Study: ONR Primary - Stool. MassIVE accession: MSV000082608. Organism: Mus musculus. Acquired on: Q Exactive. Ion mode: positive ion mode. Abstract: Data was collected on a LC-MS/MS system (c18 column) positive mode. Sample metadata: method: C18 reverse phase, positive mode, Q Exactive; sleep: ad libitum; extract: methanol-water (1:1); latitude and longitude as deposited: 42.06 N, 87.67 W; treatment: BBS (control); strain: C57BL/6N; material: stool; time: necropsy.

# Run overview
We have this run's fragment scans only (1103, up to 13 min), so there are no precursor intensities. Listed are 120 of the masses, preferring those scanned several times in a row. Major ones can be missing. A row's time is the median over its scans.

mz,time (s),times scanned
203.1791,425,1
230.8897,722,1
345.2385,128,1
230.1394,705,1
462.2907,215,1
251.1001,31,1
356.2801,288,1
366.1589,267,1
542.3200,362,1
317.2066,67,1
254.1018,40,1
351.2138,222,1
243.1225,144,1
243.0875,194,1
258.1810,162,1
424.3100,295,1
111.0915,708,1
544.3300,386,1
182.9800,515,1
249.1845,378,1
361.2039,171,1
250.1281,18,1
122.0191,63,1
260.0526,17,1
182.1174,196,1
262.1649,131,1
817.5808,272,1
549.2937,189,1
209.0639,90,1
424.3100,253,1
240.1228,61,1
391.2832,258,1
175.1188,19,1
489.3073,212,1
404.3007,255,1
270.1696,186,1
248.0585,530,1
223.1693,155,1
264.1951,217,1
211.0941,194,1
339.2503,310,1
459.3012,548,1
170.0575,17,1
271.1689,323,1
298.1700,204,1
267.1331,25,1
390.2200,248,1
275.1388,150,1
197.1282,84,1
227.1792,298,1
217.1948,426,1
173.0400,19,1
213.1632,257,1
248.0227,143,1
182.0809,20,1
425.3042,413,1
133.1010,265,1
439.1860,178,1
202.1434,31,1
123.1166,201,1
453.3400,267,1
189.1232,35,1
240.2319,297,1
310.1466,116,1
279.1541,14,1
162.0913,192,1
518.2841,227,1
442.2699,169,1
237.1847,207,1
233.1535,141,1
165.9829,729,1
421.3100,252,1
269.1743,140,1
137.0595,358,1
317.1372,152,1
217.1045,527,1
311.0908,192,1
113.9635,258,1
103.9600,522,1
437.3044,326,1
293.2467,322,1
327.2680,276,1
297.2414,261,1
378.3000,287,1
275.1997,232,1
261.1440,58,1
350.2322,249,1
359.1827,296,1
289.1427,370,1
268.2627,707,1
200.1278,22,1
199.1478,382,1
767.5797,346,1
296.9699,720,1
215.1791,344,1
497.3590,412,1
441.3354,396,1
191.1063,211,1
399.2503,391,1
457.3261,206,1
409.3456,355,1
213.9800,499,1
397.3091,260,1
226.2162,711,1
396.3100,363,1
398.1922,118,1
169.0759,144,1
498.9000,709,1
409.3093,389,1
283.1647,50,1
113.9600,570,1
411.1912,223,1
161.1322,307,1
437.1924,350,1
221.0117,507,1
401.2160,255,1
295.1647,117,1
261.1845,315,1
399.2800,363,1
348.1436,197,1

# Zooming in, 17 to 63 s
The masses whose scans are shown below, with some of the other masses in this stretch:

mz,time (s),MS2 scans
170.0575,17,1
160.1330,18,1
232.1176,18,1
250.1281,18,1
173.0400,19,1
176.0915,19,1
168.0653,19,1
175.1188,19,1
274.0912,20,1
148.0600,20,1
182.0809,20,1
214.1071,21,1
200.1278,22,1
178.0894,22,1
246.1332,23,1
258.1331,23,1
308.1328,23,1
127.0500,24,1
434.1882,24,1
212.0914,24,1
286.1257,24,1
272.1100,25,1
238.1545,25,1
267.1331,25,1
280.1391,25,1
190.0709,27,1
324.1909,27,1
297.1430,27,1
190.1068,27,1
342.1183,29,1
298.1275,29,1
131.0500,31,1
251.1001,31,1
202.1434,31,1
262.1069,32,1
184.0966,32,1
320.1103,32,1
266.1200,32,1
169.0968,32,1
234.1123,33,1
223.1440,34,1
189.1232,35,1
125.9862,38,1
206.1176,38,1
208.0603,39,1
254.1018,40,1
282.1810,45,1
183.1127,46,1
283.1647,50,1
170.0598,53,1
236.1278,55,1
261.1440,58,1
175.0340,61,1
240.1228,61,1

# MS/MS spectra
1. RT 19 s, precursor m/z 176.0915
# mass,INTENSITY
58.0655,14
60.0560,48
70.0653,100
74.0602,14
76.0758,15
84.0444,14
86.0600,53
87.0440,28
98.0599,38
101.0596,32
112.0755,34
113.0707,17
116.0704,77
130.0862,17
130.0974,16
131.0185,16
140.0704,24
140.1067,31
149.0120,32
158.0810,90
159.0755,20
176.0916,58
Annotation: C7H14NO4+; most likely C7H13NO4 as [M+H]+. No structure assigned. (p = 0.97). Likely class: Carboxylic acids and derivatives.
Candidates for C7H13NO4 [M+H]+, with the chance of each:
  Spermidic acid, O=C(O)CCCNCCC(=O)O: 0.15
  CC(CC(=O)O)NC(C)C(=O)O: 0.05
  something else: 0.80

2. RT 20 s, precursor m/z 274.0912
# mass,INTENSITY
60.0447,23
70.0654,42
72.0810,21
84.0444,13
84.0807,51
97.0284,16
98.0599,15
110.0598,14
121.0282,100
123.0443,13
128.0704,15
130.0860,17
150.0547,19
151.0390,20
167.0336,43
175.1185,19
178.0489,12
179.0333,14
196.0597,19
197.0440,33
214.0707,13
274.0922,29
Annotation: The ion is C11H16NO7+. (p = 0.99)

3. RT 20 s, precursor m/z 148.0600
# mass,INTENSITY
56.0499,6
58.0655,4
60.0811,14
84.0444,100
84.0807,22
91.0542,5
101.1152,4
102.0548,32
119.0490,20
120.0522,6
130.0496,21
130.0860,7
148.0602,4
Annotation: The ion is C5H10NO4+. (p = 1.00)

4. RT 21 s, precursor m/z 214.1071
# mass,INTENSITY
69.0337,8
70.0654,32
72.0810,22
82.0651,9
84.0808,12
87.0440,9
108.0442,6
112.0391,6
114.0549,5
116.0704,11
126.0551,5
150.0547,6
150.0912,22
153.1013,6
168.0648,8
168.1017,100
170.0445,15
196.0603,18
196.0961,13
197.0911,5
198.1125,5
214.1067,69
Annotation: The ion is C10H16NO4+. (p = 1.00) Likely class: Carboxylic acids and derivatives.

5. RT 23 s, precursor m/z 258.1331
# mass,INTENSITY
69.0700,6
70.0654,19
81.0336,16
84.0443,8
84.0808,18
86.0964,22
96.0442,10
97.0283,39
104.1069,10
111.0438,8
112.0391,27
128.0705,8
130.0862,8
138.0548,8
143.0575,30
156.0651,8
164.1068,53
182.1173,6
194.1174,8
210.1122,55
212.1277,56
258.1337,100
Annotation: The ion is C12H20NO5+. (p = 0.99)

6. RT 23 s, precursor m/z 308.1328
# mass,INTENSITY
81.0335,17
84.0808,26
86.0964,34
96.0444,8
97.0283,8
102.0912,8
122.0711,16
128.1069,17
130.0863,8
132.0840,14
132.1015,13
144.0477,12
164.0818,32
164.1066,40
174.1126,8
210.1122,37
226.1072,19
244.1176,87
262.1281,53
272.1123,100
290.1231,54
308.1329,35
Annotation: C12H22NO8+; most likely C12H21NO8 as [M+H]+. No structure assigned. (p = 0.97). Likely class: Carboxylic acids and derivatives.
Candidates for C12H21NO8 [M+H]+, with the chance of each:
  CC(C)CC(NC(=O)C1OC(O)C(O)C(O)C1O)C(=O)O (in silico): 0.14
  CCC(C)C(NC(=O)C1OC(O)C(O)C(O)C1O)C(=O)O (in silico): 0.03
  something else: 0.83

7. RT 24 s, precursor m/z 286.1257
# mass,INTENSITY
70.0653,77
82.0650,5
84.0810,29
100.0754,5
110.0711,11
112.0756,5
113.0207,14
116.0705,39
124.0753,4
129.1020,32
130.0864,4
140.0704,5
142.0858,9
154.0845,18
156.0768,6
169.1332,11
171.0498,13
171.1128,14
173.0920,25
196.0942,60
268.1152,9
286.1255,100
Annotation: The ion is C11H21NNaO6+. This ion alone may not settle the call. (p = 0.98)

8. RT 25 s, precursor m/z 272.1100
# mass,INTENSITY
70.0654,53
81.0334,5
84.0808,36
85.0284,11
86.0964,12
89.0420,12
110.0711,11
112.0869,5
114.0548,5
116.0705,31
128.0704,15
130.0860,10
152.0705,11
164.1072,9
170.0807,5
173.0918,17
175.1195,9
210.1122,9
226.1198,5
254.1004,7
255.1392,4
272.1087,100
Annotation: The ion is C10H19NNaO6+. This ion alone may not settle the call. (p = 0.95)

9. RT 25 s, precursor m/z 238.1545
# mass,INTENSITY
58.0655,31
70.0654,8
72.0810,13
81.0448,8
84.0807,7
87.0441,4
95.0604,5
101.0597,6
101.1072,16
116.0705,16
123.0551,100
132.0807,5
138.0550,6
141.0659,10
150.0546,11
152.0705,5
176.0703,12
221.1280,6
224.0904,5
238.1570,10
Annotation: The ion is C12H20N3O2+. (p = 0.92)

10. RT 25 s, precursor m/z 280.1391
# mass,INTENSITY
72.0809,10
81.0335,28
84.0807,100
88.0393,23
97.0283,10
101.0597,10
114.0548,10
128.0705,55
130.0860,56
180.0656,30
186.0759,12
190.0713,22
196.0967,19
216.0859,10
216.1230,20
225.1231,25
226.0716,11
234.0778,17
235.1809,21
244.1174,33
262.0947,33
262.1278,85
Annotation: C11H22NO7+; most likely C11H21NO7 as [M+H]+. No structure assigned. (p = 0.94).
Candidates for C11H21NO7 [M+H]+, with the chance of each:
  CC(C)C(NCC(=O)C(O)C(O)C(O)CO)C(=O)O: 0.14
  N-(1-Deoxy-1-fructosyl)valine, CC(C)C(NCC1(O)OC(CO)C(O)C1O)C(=O)O: 0.11
  N-(1-deoxy-fructopyranos-1-yl)-valine betaine, CC(C)C(NCC1(O)OCC(O)C(O)C1O)C(=O)O: 0.09
  something else: 0.66

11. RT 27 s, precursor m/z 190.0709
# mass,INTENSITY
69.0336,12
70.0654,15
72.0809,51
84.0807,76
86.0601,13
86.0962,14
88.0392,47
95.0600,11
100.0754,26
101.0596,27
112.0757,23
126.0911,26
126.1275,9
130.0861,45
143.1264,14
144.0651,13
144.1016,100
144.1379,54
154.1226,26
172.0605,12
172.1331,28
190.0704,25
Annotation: Losses from the precursor: H2O to 172.0605, CH2O2 to 144.0651. C7H12NO5+; most likely C7H11NO5 as [M+H]+. No structure assigned. (p = 0.80)

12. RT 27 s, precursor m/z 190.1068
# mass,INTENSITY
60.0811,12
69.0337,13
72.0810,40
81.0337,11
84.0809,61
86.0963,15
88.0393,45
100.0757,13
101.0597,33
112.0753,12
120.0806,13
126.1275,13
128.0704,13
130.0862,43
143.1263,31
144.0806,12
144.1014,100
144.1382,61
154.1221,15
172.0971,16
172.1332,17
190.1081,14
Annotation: The ion is C8H16NO4+. (p = 0.99)

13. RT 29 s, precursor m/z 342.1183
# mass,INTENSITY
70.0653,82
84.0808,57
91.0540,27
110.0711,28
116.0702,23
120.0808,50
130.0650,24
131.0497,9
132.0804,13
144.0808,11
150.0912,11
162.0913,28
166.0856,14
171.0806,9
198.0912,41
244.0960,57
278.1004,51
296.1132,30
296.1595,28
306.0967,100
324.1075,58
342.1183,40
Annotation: C15H20NO8+; most likely C15H19NO8 as [M+H]+. No structure assigned. (p = 0.94).
Candidates for C15H19NO8 [M+H]+, with the chance of each:
  O=C(O)C(Cc1ccccc1)NC(=O)C1OC(O)C(O)C(O)C1O (in silico): 0.15
  O=CC(O)C(O)C(O)C(O)C(=O)NC(Cc1ccccc1)C(=O)O (in silico): 0.03
  something else: 0.82

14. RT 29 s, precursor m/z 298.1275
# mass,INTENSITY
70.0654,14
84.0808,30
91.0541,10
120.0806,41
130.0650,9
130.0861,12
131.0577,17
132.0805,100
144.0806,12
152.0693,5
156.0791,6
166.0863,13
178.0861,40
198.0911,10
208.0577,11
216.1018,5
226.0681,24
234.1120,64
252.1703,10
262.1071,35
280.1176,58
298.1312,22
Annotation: C14H20NO6+; most likely C14H19NO6 as [M+H]+. No structure assigned. (p = 0.92).
Candidates for C14H19NO6 [M+H]+, with the chance of each:
  O=C(O)C(Cc1ccccc1)NCC1(O)OCC(O)C1O: 0.24
  O=C(O)C(Cc1ccccc1)NCC(=O)C(O)C(O)CO: 0.19
  something else: 0.57

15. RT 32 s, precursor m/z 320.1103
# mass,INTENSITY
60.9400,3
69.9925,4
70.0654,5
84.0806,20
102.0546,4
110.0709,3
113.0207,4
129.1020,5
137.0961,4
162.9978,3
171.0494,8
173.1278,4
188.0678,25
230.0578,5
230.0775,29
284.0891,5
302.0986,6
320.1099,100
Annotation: Elutes with scan 14, and together they fit one molecule, C14H19NO6, as [M+H]+ there and [M+Na]+ here. That would make the ion C14H19NNaO6+.
Candidates for C14H19NO6 [M+Na]+, with the chance of each:
  O=C(O)C(Cc1ccccc1)NC1OC(CO)C(O)C1O: 0.07
  O=C(O)C(Cc1ccccc1)NCC(=O)C(O)C(O)CO: 0.06
  O=CC(NC(Cc1ccccc1)C(=O)O)C(O)C(O)CO (in silico): 0.05
  something else: 0.82

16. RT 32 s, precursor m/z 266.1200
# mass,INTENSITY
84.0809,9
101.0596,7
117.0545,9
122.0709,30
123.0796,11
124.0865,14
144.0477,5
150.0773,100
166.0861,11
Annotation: Fragments with one fitting formula: 150.0773 C6H8N5+, 124.0865 C6H10N3+, 101.0596 C5H9O2+, 84.0809 C5H10N+. Formula: undetermined. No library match.

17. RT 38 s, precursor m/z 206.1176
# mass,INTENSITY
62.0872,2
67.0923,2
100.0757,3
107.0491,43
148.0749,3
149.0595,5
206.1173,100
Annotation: The ion is C12H16NO2+. (p = 0.99)

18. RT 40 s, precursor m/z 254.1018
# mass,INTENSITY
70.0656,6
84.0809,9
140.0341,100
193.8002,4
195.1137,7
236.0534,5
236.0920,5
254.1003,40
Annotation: C12H16NO5+; most likely C12H15NO5 as [M+H]+. No structure assigned. (p = 0.92)

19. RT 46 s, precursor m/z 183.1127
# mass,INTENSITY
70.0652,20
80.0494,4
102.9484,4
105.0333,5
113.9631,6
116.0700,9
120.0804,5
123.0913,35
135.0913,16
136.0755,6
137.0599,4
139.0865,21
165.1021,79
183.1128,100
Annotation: The ion is C9H15N2O2+. (p = 0.95)

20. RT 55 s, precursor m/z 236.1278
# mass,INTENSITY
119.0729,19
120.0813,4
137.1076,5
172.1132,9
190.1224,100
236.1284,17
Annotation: C13H18NO3+; most likely C13H17NO3 as [M+H]+. No structure assigned. (p = 0.99). Likely class: Carboxylic acids and derivatives.
Candidates for C13H17NO3 [M+H]+, with the chance of each:
  CC(=O)C(C)NC(Cc1ccccc1)C(=O)O (in silico): 0.19
  something else: 0.81

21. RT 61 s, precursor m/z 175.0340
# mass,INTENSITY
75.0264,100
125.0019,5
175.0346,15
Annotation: Formula candidates: C8H12ClS+ 0.34. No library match.

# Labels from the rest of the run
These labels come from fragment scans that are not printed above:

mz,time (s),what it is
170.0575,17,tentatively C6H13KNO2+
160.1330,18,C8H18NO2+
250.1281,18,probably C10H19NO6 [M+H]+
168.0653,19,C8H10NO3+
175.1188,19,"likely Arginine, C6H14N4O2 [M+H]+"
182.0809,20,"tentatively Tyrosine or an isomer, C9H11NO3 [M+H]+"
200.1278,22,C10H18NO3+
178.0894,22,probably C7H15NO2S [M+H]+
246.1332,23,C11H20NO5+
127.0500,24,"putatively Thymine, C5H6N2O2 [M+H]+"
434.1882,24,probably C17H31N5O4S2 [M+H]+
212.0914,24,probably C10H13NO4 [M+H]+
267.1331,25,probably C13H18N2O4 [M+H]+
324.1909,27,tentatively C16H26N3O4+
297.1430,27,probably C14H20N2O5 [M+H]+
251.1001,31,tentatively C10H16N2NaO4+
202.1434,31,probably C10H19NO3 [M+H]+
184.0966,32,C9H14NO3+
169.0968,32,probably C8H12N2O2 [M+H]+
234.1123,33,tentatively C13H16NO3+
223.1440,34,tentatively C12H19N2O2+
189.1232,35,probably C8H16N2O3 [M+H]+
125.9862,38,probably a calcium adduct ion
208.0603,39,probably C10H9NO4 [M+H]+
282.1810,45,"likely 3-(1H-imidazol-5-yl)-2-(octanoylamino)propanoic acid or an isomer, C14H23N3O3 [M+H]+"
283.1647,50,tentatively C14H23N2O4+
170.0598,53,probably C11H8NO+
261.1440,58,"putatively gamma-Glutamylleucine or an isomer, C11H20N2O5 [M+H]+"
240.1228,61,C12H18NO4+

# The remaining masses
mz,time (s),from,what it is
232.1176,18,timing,probably [M+H-H2O]+ of the molecule that gives 250.1281 (C10H19NO6)
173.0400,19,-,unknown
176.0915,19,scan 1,probably C7H13NO4 [M+H]+
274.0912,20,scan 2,C11H16NO7+
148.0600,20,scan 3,C5H10NO4+
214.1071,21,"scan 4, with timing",probably [M+H-2H2O]+ of the molecule that gives 250.1281 (C10H19NO6)
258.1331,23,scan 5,C12H20NO5+
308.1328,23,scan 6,probably C12H21NO8 [M+H]+
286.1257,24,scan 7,probably C11H21NNaO6+
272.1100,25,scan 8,probably C10H19NNaO6+
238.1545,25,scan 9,C12H20N3O2+
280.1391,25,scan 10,probably C11H21NO7 [M+H]+
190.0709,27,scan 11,probably C7H11NO5 [M+H]+
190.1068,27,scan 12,C8H16NO4+
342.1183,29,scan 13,probably C15H19NO8 [M+H]+
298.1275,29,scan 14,probably C14H19NO6 [M+H]+
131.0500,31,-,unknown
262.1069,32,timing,probably [M+H-2H2O]+ of the molecule that gives 298.1275 (C14H19NO6)
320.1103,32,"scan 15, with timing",probably [M+Na]+ of the molecule that gives 298.1275 (C14H19NO6)
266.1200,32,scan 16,unknown
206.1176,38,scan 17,C12H16NO2+
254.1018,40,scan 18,probably C12H15NO5 [M+H]+
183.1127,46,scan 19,C9H15N2O2+
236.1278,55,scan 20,probably C13H17NO3 [M+H]+
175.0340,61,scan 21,unknown

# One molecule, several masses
- At 18 s, 3 masses probably come from one molecule, C10H19NO6: 250.1281 [M+H]+, 232.1176 [M+H-H2O]+ and 214.1071 [M+H-2H2O]+.
- At 29 s, 3 masses probably come from one molecule, C14H19NO6: 298.1275 [M+H]+, 320.1103 [M+Na]+ and 262.1069 [M+H-2H2O]+.